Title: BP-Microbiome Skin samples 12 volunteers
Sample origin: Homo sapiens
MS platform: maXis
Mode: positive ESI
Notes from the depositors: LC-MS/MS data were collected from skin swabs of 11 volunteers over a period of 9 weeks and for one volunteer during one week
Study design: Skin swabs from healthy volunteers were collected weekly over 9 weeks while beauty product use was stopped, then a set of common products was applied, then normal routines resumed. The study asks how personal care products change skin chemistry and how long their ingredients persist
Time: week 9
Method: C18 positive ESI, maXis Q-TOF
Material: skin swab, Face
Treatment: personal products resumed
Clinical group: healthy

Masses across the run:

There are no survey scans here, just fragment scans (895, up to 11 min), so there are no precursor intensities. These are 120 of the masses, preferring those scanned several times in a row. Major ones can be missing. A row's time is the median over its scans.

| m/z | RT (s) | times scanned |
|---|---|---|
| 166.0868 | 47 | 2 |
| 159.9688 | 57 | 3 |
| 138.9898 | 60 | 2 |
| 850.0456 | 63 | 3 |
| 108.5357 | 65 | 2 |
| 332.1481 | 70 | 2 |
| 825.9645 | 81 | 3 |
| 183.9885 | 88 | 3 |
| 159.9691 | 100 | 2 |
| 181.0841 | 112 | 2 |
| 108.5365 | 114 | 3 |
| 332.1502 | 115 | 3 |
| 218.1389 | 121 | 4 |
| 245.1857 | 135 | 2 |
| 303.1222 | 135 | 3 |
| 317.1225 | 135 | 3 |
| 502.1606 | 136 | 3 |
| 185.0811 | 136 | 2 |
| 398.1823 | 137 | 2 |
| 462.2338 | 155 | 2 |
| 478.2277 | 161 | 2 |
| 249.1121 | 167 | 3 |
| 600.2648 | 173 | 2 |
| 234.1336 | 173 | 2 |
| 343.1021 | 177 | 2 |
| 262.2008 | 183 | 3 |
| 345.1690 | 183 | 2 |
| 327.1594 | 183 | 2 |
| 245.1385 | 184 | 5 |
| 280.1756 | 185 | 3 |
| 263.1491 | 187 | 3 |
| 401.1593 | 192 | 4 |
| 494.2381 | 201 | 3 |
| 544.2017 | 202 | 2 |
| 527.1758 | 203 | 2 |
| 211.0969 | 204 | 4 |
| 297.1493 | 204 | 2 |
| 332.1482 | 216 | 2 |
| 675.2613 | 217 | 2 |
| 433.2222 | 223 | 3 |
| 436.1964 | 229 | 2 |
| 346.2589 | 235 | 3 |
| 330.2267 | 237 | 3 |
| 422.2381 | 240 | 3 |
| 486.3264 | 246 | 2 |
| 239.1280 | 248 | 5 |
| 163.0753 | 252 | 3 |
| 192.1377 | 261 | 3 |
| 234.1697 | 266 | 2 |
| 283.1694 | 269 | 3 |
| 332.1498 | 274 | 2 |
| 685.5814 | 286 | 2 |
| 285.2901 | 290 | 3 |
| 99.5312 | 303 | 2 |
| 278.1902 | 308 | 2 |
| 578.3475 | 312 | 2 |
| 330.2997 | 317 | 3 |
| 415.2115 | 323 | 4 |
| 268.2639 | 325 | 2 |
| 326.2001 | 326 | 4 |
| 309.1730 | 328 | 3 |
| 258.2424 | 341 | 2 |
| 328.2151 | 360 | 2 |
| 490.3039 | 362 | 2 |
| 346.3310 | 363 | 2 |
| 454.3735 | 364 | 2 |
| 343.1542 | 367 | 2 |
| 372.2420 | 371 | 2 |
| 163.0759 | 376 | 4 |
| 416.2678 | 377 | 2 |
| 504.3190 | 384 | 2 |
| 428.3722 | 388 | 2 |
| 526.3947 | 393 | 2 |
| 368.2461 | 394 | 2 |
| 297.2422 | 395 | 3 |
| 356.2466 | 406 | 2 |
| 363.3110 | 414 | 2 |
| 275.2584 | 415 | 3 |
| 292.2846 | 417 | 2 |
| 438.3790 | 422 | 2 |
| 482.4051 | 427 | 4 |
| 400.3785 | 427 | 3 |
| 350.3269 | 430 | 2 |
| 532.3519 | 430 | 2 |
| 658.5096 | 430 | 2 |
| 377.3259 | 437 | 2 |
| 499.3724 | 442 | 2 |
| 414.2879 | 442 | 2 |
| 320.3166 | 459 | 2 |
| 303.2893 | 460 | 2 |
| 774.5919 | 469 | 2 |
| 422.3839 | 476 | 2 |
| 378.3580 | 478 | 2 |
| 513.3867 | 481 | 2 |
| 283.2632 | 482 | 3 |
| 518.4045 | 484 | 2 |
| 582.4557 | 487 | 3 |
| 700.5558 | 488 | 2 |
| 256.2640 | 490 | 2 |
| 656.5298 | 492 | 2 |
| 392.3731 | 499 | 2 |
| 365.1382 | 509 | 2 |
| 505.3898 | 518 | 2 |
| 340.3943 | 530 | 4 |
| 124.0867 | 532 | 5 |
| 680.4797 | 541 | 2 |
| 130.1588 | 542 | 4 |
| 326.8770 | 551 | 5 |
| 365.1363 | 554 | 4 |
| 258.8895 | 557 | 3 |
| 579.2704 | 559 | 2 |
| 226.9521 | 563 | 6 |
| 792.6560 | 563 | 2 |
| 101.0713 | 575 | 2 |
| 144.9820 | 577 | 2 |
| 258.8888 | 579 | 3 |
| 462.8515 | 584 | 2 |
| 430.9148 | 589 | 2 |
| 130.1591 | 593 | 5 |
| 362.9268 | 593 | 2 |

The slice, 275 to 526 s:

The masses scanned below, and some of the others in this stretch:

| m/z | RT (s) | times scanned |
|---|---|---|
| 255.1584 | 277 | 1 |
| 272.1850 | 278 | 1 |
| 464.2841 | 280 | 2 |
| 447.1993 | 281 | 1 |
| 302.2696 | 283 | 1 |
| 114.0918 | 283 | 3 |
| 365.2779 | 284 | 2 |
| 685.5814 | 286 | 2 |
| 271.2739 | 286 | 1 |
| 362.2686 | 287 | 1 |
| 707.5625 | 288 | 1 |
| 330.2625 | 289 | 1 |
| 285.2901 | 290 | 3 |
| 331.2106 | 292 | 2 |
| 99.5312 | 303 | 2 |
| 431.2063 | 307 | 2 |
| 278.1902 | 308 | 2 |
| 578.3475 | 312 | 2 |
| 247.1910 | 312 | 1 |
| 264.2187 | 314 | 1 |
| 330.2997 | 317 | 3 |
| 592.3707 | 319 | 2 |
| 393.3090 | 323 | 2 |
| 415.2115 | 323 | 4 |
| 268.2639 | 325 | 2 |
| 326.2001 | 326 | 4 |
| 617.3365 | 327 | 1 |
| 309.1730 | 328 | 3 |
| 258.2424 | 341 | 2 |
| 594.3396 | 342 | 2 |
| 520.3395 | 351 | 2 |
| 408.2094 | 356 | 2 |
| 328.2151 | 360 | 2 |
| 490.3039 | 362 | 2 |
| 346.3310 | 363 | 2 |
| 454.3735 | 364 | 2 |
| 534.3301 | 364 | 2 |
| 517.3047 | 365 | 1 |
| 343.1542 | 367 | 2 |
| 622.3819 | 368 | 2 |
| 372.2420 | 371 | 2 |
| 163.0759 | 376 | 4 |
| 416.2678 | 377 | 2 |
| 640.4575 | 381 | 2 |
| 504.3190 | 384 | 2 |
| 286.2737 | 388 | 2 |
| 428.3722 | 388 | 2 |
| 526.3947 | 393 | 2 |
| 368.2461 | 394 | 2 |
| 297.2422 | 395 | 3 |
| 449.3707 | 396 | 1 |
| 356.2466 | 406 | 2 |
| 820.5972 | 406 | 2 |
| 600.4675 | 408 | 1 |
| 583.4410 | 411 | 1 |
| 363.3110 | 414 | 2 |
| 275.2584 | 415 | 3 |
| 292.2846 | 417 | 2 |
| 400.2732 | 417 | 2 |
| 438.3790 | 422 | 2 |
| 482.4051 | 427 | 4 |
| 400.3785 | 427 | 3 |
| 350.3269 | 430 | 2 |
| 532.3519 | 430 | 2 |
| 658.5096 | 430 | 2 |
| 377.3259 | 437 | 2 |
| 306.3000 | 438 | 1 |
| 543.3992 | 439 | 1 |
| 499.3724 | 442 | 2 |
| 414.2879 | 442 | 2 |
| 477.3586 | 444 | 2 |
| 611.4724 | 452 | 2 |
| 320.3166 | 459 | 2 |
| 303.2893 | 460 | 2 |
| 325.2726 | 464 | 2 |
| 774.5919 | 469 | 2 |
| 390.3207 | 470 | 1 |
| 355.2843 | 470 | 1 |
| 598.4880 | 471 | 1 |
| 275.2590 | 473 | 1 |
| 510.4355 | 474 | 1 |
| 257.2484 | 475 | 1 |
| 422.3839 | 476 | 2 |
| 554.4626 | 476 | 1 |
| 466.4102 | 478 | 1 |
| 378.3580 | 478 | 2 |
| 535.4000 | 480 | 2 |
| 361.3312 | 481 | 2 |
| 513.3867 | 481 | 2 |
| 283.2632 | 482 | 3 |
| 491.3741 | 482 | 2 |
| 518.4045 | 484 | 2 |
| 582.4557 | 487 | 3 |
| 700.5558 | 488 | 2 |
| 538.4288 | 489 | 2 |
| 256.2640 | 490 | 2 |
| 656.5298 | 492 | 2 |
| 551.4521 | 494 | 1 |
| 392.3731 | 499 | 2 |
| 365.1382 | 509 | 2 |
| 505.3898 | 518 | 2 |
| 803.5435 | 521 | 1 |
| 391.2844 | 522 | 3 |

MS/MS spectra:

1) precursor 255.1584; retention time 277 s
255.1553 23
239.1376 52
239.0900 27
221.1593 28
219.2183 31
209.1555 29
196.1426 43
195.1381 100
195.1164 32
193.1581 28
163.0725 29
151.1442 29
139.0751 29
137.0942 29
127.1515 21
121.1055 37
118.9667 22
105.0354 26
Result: Tentative composition C14H23O4+. This scan alone may not settle the call. Some main peaks are unassigned, so the spectrum may be mixed.

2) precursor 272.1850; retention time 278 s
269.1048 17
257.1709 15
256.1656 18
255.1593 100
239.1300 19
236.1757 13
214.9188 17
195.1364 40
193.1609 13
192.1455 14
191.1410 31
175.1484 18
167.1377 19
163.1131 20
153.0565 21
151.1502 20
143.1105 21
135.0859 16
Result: Tentative composition C14H26NO4+. This scan alone may not settle the call. Some main peaks are unassigned, so the spectrum may be mixed.

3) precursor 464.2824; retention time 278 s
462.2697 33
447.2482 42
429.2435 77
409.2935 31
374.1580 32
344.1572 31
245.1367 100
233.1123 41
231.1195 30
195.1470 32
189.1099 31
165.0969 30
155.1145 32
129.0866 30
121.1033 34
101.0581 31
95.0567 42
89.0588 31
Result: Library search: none. Formula: undetermined. Mass differences fit H2O + NH3 to 429.2435. By mass alone: 89.0588 C4H9O2+. Often a marker: 89.0588 (polyethylene glycol unit); isomers are possible.

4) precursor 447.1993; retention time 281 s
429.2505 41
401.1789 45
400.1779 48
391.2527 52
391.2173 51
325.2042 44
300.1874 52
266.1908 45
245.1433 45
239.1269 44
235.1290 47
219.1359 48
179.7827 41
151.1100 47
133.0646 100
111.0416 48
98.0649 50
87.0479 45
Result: Tentative composition C24H31O8+. This scan alone may not settle the call. Some main peaks are unassigned, so the spectrum may be mixed.

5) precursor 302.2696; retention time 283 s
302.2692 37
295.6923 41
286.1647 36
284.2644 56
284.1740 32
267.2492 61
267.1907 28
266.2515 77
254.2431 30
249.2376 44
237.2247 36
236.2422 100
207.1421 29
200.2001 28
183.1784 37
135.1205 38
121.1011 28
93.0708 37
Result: The ion is C17H36NO3+. This scan alone may not settle the call. Some main peaks are unassigned, so the spectrum may be mixed.

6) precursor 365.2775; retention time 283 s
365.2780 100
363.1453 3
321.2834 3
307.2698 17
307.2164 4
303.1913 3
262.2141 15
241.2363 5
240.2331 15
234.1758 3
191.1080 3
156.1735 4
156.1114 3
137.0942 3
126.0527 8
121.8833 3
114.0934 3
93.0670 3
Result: Peaks explained: 307.2698 C17H36N2NaO+, 240.2331 C15H30NO+, 156.1735 C10H22N+, 126.0527 C4H9NNaO2+. [M+Na]+ of C19H38N2O3: Lauramidopropyl betaine, CCCCCCCCCCCC(=O)NCCC[N+](C)(C)CC(=O)[O-], or an isomer much like it.

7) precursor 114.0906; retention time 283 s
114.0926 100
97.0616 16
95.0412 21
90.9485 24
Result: The ion is C6H12NO+. This scan alone may not settle the call.

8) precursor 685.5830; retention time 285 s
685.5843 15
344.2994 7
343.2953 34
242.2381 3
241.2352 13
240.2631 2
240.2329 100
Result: Elutes with scan 6, and the two masses fit one molecule, C19H38N2O3, as [M+Na]+ there and [2M+H]+ here. That would make the ion C38H77N4O6+.

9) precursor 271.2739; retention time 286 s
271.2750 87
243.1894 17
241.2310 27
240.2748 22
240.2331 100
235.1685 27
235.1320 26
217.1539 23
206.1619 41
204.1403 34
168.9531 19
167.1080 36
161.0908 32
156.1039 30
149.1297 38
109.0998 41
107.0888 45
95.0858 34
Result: Tentative composition C16H35N2O+. This scan alone may not settle the call. Some main peaks are unassigned, so the spectrum may be mixed.

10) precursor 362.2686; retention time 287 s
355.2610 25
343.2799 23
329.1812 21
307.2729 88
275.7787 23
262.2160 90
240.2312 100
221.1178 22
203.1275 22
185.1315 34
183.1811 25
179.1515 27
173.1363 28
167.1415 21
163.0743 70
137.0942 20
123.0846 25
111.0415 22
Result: Peaks explained: 262.2160 C17H28NO+, 240.2312 C15H30NO+. Tentative composition C22H36NO3+. Some main peaks are unassigned, so the spectrum may be mixed.

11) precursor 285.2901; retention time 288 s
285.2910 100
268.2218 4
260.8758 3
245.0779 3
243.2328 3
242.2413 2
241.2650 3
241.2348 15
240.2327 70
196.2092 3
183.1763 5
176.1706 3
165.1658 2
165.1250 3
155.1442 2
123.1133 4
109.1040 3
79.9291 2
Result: Assigned product ions: 241.2650 C15H33N2+, 240.2327 C15H30NO+. Likely formula C17H36N2O ([M+H]+, ion C17H37N2O+).

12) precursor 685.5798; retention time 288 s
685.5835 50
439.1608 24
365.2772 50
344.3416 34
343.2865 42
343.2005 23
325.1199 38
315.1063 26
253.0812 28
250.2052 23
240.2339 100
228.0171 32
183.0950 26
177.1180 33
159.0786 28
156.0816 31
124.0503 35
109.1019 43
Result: Elutes with scan 6, and together they fit one molecule, C19H38N2O3, as [M+Na]+ there and [2M+H]+ here. The ion is then C38H77N4O6+.

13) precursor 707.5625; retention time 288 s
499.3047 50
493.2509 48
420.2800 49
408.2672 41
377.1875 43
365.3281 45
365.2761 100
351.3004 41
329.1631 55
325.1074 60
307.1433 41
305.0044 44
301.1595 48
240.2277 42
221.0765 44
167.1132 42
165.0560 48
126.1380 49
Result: Elutes with scan 6, and together they fit one molecule, C19H38N2O3, as [M+Na]+ there and [2M+Na]+ here. So this ion is probably C38H76N4NaO6+.

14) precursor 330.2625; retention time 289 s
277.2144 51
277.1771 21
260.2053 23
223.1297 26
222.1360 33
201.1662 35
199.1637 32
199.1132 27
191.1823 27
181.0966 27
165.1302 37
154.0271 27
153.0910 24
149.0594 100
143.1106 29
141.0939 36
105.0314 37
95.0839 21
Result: Tentative composition C18H36NO4+. This scan alone may not settle the call. Some main peaks are unassigned, so the spectrum may be mixed.

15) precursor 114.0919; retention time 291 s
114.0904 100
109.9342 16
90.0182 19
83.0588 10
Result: Tentative composition C6H12NO+. This scan alone may not settle the call.

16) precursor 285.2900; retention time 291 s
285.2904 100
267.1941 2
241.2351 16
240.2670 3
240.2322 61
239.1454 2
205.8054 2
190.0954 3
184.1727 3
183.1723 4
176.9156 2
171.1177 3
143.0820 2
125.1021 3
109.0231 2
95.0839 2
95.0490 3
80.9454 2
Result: Assigned product ions: 240.2670 C16H34N+, 240.2322 C15H30NO+, 95.0490 C6H7O+. Tentative composition C17H37N2O+.
Ranked candidates for C17H36N2O [M+H]+:
  N-[3-(Dimethylamino)propyl]dodecanamide, CCCCCCCCCCCC(=O)NCCCN(C)C (16%)
  N-[2-(dimethylamino)ethyl]tridecanamide, CCCCCCCCCCCCC(=O)NCCN(C)C (11%)
  N-[3-(ethylamino)propyl]dodecanamide, CCCCCCCCCCCC(=O)NCCCNCC (5%)
  other (68%)

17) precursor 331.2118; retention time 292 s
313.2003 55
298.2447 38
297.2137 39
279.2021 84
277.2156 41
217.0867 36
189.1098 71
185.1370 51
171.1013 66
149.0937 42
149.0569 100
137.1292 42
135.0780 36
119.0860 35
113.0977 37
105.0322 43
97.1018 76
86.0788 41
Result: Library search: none. Formula: undetermined. Mass differences fit H2O to 313.2003. By mass alone: 119.0860 C9H11+, 97.1018 C7H13+.

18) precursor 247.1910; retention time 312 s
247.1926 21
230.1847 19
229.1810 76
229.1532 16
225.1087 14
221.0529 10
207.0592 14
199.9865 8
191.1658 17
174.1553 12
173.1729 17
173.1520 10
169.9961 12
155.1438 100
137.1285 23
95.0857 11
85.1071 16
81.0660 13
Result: Fragments: 229.1810 C13H25O3+, 155.1438 C10H19O+, 95.0857 C7H11+. Lipid MG 10:0 (C13H26O4, [M+H]+); chains and positions are not fixed.

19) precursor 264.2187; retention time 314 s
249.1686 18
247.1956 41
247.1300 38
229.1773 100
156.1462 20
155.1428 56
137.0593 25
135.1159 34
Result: Elutes with scan 18, and the two masses fit one molecule, C13H26O4, as [M+H]+ there and [M+NH4]+ here. The ion is then C13H30NO4+.

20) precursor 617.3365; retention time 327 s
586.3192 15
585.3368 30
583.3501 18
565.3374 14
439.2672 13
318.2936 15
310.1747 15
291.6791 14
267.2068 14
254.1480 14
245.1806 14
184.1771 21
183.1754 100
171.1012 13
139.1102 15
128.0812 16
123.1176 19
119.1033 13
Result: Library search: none. Formula: undetermined. Mass differences fit H2S to 583.3501. By mass alone: 123.1176 C9H15+.

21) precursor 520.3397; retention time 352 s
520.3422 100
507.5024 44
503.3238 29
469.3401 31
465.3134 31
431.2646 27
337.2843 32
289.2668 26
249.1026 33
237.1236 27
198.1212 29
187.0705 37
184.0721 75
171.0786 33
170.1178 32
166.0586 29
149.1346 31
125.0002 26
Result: Peaks explained: 184.0721 C5H15NO4P+, 171.0786 C5H16O4P+. Level 3: LPC 18:2 | C26H50NO7P | [M+H]+.

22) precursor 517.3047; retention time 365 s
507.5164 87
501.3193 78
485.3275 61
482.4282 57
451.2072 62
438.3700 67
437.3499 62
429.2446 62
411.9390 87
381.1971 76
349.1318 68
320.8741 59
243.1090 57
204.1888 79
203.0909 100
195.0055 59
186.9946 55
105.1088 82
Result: Tentative composition C23H49O10S+. Another ion of the same compound would help confirm this. Some main peaks are unassigned, so the spectrum may be mixed.

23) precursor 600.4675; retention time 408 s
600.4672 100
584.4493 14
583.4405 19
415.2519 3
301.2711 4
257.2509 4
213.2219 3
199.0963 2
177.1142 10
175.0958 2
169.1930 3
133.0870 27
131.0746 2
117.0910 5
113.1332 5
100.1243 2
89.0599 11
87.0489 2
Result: Assigned ions: 583.4405 C30H63O10+, 133.0870 C6H13O3+, 89.0599 C4H9O2+. The ion is C30H66NO10+.

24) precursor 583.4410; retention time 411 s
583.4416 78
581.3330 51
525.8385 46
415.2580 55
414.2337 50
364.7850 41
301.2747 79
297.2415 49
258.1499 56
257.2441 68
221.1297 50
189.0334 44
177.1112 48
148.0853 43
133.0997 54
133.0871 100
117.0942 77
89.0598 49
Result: [M+H]+ of C30H62O10; a weak lead is Polidocanol, CCCCCCCCCCCCOCCOCCOCCOCCOCCOCCOCCOCCOCCO or something close to it. Some main peaks are unassigned, so the spectrum may be mixed.

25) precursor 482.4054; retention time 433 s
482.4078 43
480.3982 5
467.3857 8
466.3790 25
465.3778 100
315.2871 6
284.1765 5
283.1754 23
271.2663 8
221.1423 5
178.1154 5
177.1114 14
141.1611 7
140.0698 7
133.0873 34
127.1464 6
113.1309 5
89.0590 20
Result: The ion is C25H56NO7+. Class: Organooxygen compounds.

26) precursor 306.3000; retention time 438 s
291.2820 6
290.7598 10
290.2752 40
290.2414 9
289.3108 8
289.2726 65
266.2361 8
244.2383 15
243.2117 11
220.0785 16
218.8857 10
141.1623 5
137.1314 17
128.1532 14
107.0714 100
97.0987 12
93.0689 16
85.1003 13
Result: The ion is C17H40NO3+. Another ion of the same compound would help confirm this.

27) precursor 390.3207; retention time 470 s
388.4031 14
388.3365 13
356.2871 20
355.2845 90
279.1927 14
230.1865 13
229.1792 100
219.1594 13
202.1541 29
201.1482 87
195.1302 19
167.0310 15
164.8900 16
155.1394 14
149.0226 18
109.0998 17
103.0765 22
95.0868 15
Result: Assigned ions: 355.2845 C21H39O4+, 229.1792 C13H25O3+, 201.1482 C11H21O3+. Tentative composition C21H44NO5+.

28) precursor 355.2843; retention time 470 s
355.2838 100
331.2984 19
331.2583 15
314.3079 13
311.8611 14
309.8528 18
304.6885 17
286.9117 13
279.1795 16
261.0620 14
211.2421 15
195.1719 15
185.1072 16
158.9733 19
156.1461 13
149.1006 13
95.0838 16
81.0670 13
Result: Tentative composition C21H39O4+. Some main peaks are unassigned, so the spectrum may be mixed.

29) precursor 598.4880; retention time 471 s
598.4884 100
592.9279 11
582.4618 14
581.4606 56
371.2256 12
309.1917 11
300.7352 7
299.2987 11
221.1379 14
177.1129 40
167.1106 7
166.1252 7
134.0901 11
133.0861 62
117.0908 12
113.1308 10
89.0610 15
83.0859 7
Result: Fragments: 581.4606 C31H65O9+, 117.0908 C6H13O2+. Tentative composition C31H68NO9+.
Ranked candidates for C31H64O9 [M+NH4]+:
  CCCCCCCCCCCCCCCOCCOCCOCCOCCOCCOCCOCCOCCO (20%)
  CC(C)(C)OCCCCCCCCCCCCCOCCOCCOCCOCCOCCOCCOCCO (3%)
  other (77%)

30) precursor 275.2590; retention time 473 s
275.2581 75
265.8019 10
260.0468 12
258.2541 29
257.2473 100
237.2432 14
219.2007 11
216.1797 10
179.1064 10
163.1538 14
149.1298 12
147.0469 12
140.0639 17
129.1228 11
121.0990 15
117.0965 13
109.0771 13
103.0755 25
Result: Likely formula C16H34O3 ([M+H]+, ion C16H35O3+). This scan alone may not settle the call.

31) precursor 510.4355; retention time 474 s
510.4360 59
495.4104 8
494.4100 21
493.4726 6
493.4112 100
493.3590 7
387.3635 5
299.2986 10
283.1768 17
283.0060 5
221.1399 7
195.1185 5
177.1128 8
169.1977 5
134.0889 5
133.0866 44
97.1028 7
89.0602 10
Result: Tentative composition C27H60NO7+. Another ion of the same compound would help confirm this.

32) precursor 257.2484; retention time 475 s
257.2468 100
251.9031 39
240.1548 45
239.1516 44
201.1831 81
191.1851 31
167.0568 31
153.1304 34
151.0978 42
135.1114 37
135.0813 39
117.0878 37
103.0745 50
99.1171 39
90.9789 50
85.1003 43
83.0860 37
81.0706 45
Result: Assigned ions: 201.1831 C12H25O2+, 103.0745 C5H11O2+, 85.1003 C6H13+, 81.0706 C6H9+. Likely formula C16H32O2 ([M+H]+, ion C16H33O2+).

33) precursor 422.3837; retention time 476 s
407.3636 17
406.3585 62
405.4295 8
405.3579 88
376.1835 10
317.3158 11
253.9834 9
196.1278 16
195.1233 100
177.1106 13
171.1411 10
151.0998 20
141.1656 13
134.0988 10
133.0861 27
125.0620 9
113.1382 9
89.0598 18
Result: Likely formula C23H48O5 ([M+NH4]+, ion C23H52NO5+). This scan alone may not settle the call.
Ranked candidates for C23H48O5 [M+NH4]+:
  2-[2-[2-(2-pentadecoxyethoxy)ethoxy]ethoxy]ethanol, CCCCCCCCCCCCCCCOCCOCCOCCOCCO (30%)
  other (70%)

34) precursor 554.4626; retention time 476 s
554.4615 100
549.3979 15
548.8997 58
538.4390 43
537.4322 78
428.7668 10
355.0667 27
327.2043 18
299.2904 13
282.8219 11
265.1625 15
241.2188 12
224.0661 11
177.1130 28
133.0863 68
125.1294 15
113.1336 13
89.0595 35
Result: The ion is C29H64NO8+. This scan alone may not settle the call.

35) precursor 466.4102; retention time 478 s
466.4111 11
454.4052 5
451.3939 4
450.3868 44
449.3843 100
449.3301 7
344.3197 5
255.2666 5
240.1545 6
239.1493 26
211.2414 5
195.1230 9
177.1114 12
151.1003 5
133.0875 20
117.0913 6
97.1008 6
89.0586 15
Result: Peaks explained: 449.3843 C25H53O6+, 239.1493 C10H23O6+. The ion is C25H56NO6+.

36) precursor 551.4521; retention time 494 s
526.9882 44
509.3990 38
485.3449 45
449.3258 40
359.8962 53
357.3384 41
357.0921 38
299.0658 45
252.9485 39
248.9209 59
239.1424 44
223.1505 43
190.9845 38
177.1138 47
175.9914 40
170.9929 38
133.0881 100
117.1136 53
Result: Tentative composition C30H63O8+. Some main peaks are unassigned, so the spectrum may be mixed.

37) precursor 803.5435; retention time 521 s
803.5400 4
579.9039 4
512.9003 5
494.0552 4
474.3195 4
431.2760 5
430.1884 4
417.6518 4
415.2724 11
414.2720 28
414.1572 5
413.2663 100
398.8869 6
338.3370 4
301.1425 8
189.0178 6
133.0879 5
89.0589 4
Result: The ion is C48H76NaO8+.

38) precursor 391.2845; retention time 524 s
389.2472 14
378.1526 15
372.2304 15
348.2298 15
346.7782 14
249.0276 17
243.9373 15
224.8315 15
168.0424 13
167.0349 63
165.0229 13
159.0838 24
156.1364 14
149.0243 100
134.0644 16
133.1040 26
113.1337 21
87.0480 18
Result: Fragments: 167.0349 C8H7O4+, 149.0243 C8H5O3+, 113.1337 C8H17+. [M+H]+ of C24H38O4; a weak lead is Diisooctyl phthalate, CC(C)CCCCCOC(=O)c1ccccc1C(=O)OCCCCCC(C)C or something close to it. Some main peaks are unassigned, so the spectrum may be mixed.

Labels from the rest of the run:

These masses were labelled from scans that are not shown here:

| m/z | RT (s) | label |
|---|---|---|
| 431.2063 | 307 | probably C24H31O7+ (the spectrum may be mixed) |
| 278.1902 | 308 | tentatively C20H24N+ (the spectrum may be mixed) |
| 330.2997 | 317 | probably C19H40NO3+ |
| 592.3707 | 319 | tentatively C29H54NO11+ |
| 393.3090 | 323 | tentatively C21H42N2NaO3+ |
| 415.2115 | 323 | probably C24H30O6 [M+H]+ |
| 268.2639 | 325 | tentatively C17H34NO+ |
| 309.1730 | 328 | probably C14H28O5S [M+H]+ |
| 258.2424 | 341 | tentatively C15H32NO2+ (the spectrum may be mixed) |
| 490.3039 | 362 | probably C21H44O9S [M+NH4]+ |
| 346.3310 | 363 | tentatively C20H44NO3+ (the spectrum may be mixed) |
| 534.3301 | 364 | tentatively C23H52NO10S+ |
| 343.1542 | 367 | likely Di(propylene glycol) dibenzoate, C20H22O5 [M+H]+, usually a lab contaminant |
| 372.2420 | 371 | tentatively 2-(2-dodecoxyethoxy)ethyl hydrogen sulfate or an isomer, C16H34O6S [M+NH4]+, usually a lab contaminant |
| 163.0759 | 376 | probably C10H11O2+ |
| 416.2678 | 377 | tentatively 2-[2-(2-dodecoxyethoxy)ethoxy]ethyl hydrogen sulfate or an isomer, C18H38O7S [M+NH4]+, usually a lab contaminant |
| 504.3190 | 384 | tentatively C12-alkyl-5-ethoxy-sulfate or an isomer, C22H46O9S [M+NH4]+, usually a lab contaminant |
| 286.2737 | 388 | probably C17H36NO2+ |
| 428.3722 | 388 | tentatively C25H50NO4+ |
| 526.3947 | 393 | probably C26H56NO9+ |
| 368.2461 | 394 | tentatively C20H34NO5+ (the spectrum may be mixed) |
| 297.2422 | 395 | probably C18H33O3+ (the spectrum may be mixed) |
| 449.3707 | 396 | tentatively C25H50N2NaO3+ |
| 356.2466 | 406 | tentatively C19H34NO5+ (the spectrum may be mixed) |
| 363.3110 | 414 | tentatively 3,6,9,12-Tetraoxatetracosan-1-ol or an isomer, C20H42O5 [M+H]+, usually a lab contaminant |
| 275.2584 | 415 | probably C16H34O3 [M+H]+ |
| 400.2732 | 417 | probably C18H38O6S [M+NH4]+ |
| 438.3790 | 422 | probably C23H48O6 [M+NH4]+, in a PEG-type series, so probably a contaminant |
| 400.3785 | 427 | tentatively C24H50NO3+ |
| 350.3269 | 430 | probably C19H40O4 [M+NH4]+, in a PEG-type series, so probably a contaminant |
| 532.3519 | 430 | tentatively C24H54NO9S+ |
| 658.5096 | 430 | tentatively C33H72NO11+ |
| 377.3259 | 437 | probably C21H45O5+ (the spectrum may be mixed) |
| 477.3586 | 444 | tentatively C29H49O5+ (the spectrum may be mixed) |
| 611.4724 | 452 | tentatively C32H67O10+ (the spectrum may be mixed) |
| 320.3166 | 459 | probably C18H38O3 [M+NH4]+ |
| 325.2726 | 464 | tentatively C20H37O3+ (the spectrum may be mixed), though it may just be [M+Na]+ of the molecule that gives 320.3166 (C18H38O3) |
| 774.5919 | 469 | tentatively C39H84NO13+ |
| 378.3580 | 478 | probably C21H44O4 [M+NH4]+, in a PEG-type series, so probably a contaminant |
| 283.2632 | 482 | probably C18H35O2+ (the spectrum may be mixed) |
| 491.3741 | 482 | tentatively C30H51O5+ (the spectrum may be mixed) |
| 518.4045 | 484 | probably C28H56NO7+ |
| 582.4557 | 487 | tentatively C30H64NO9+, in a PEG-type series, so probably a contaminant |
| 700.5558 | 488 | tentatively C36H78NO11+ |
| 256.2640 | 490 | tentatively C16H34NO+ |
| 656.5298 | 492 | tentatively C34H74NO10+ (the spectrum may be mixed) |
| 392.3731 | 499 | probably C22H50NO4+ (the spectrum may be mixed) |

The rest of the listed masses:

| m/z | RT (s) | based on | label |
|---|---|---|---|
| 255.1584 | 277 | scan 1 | tentatively C14H23O4+ (the spectrum may be mixed) |
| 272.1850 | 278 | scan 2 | tentatively C14H26NO4+ (the spectrum may be mixed) |
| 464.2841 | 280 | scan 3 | not assigned |
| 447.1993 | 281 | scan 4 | tentatively C24H31O8+ (the spectrum may be mixed) |
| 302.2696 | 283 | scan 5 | probably C17H36NO3+ (the spectrum may be mixed) |
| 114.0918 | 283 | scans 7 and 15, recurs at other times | probably C6H12NO+ (perhaps background, or a peak's tail) |
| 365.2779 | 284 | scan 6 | Lauramidopropyl betaine or an isomer, C19H38N2O3 [M+Na]+, usually a lab contaminant |
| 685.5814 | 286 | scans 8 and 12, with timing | probably [2M+H]+ of the molecule that gives 365.2779 (Lauramidopropyl betaine or an isomer), usually a lab contaminant |
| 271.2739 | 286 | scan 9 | tentatively C16H35N2O+ (the spectrum may be mixed) |
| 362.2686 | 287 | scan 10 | tentatively C22H36NO3+ (the spectrum may be mixed) |
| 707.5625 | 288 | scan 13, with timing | probably [2M+Na]+ of the molecule that gives 365.2779 (Lauramidopropyl betaine or an isomer), usually a lab contaminant |
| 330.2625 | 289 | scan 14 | tentatively C18H36NO4+ (the spectrum may be mixed) |
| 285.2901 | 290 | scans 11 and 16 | probably C17H36N2O [M+H]+ |
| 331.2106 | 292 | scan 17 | not assigned |
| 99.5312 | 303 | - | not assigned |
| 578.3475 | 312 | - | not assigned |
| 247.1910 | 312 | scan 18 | MG 10:0, C13H26O4 [M+H]+ |
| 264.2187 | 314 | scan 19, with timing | probably [M+NH4]+ of the molecule that gives 247.1910 (MG 10:0) |
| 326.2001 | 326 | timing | probably [M+NH4]+ of the molecule that gives 309.1730 (C14H28O5S) |
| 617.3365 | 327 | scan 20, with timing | probably [2M+H]+ of the molecule that gives 309.1730 (C14H28O5S) |
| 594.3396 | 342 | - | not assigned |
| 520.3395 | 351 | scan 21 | LPC 18:2, C26H50NO7P [M+H]+ |
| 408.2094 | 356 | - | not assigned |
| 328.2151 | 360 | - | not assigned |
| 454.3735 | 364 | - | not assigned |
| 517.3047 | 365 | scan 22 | tentatively C23H49O10S+ (the spectrum may be mixed) |
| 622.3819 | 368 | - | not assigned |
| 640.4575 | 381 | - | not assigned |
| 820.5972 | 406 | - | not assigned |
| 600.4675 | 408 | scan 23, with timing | probably [M+NH4]+ of the molecule that gives 583.4410 (tentatively Polidocanol or an isomer), usually a lab contaminant |
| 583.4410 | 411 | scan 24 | tentatively Polidocanol or an isomer, C30H62O10 [M+H]+ (the spectrum may be mixed), usually a lab contaminant |
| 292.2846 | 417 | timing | probably [M+NH4]+ of the molecule that gives 275.2584 (C16H34O3) |
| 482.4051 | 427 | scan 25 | C25H56NO7+, in a PEG-type series, so probably a contaminant |
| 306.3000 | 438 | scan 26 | probably C17H40NO3+, in a PEG-type series, so probably a contaminant |
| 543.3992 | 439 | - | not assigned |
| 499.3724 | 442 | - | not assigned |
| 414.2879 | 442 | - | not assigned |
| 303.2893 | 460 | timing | probably [M+H]+ of the molecule that gives 320.3166 (C18H38O3) |
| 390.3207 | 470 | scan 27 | tentatively C21H44NO5+ |
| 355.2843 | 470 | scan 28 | tentatively C21H39O4+ (the spectrum may be mixed) |
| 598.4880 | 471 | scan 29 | tentatively C31H68NO9+, in a PEG-type series, so probably a contaminant |
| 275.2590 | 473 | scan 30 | probably C16H34O3 [M+H]+ |
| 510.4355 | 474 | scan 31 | tentatively C27H60NO7+, in a PEG-type series, so probably a contaminant |
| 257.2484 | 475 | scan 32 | probably C16H32O2 [M+H]+ |
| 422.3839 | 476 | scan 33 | probably C23H48O5 [M+NH4]+, in a PEG-type series, so probably a contaminant |
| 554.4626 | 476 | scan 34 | probably C29H64NO8+, in a PEG-type series, so probably a contaminant |
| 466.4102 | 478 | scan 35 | C25H56NO6+, in a PEG-type series, so probably a contaminant |
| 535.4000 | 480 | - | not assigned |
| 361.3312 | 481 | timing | probably [M+H]+ of the molecule that gives 378.3580 (C21H44O4), in a PEG-type series, so probably a contaminant |
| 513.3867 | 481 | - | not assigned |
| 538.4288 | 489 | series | likely an ethoxylated polymer, in a series with steps of C2H4O |
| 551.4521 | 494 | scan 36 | tentatively C30H63O8+ (the spectrum may be mixed) |
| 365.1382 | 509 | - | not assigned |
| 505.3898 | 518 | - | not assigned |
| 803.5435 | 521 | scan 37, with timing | probably [2M+Na]+ of the molecule that gives 391.2844 (tentatively Diisooctyl phthalate or an isomer), usually a lab contaminant |
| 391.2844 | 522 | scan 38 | tentatively Diisooctyl phthalate or an isomer, C24H38O4 [M+H]+ (the spectrum may be mixed), usually a lab contaminant |

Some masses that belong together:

- At 284 s, 3 masses probably come from one molecule, Lauramidopropyl betaine or an isomer (C19H38N2O3), usually a lab contaminant: 365.2779 [M+Na]+, 685.5814 [2M+H]+ and 707.5625 [2M+Na]+.
- At 312 s, 2 masses probably come from one molecule, MG 10:0 (C13H26O4): 247.1910 [M+H]+ and 264.2187 [M+NH4]+.
- At 328 s, 3 masses probably come from one molecule, C14H28O5S: 309.1730 [M+H]+, 326.2001 [M+NH4]+ and 617.3365 [2M+H]+.
- At 411 s, 2 masses probably come from one molecule, tentatively Polidocanol or an isomer (C30H62O10), usually a lab contaminant: 583.4410 [M+H]+ and 600.4675 [M+NH4]+.
- At 415 s, 2 masses probably come from one molecule, C16H34O3: 275.2584 [M+H]+ and 292.2846 [M+NH4]+.
- At 459 s, 2 masses probably come from one molecule, C18H38O3: 320.3166 [M+NH4]+ and 303.2893 [M+H]+.
- At 478 s, 2 masses probably come from one molecule, C21H44O4, in a PEG-type series, so probably a contaminant: 378.3580 [M+NH4]+ and 361.3312 [M+H]+.
- At 522 s, 2 masses probably come from one molecule, tentatively Diisooctyl phthalate or an isomer (C24H38O4), usually a lab contaminant: 391.2844 [M+H]+ and 803.5435 [2M+Na]+.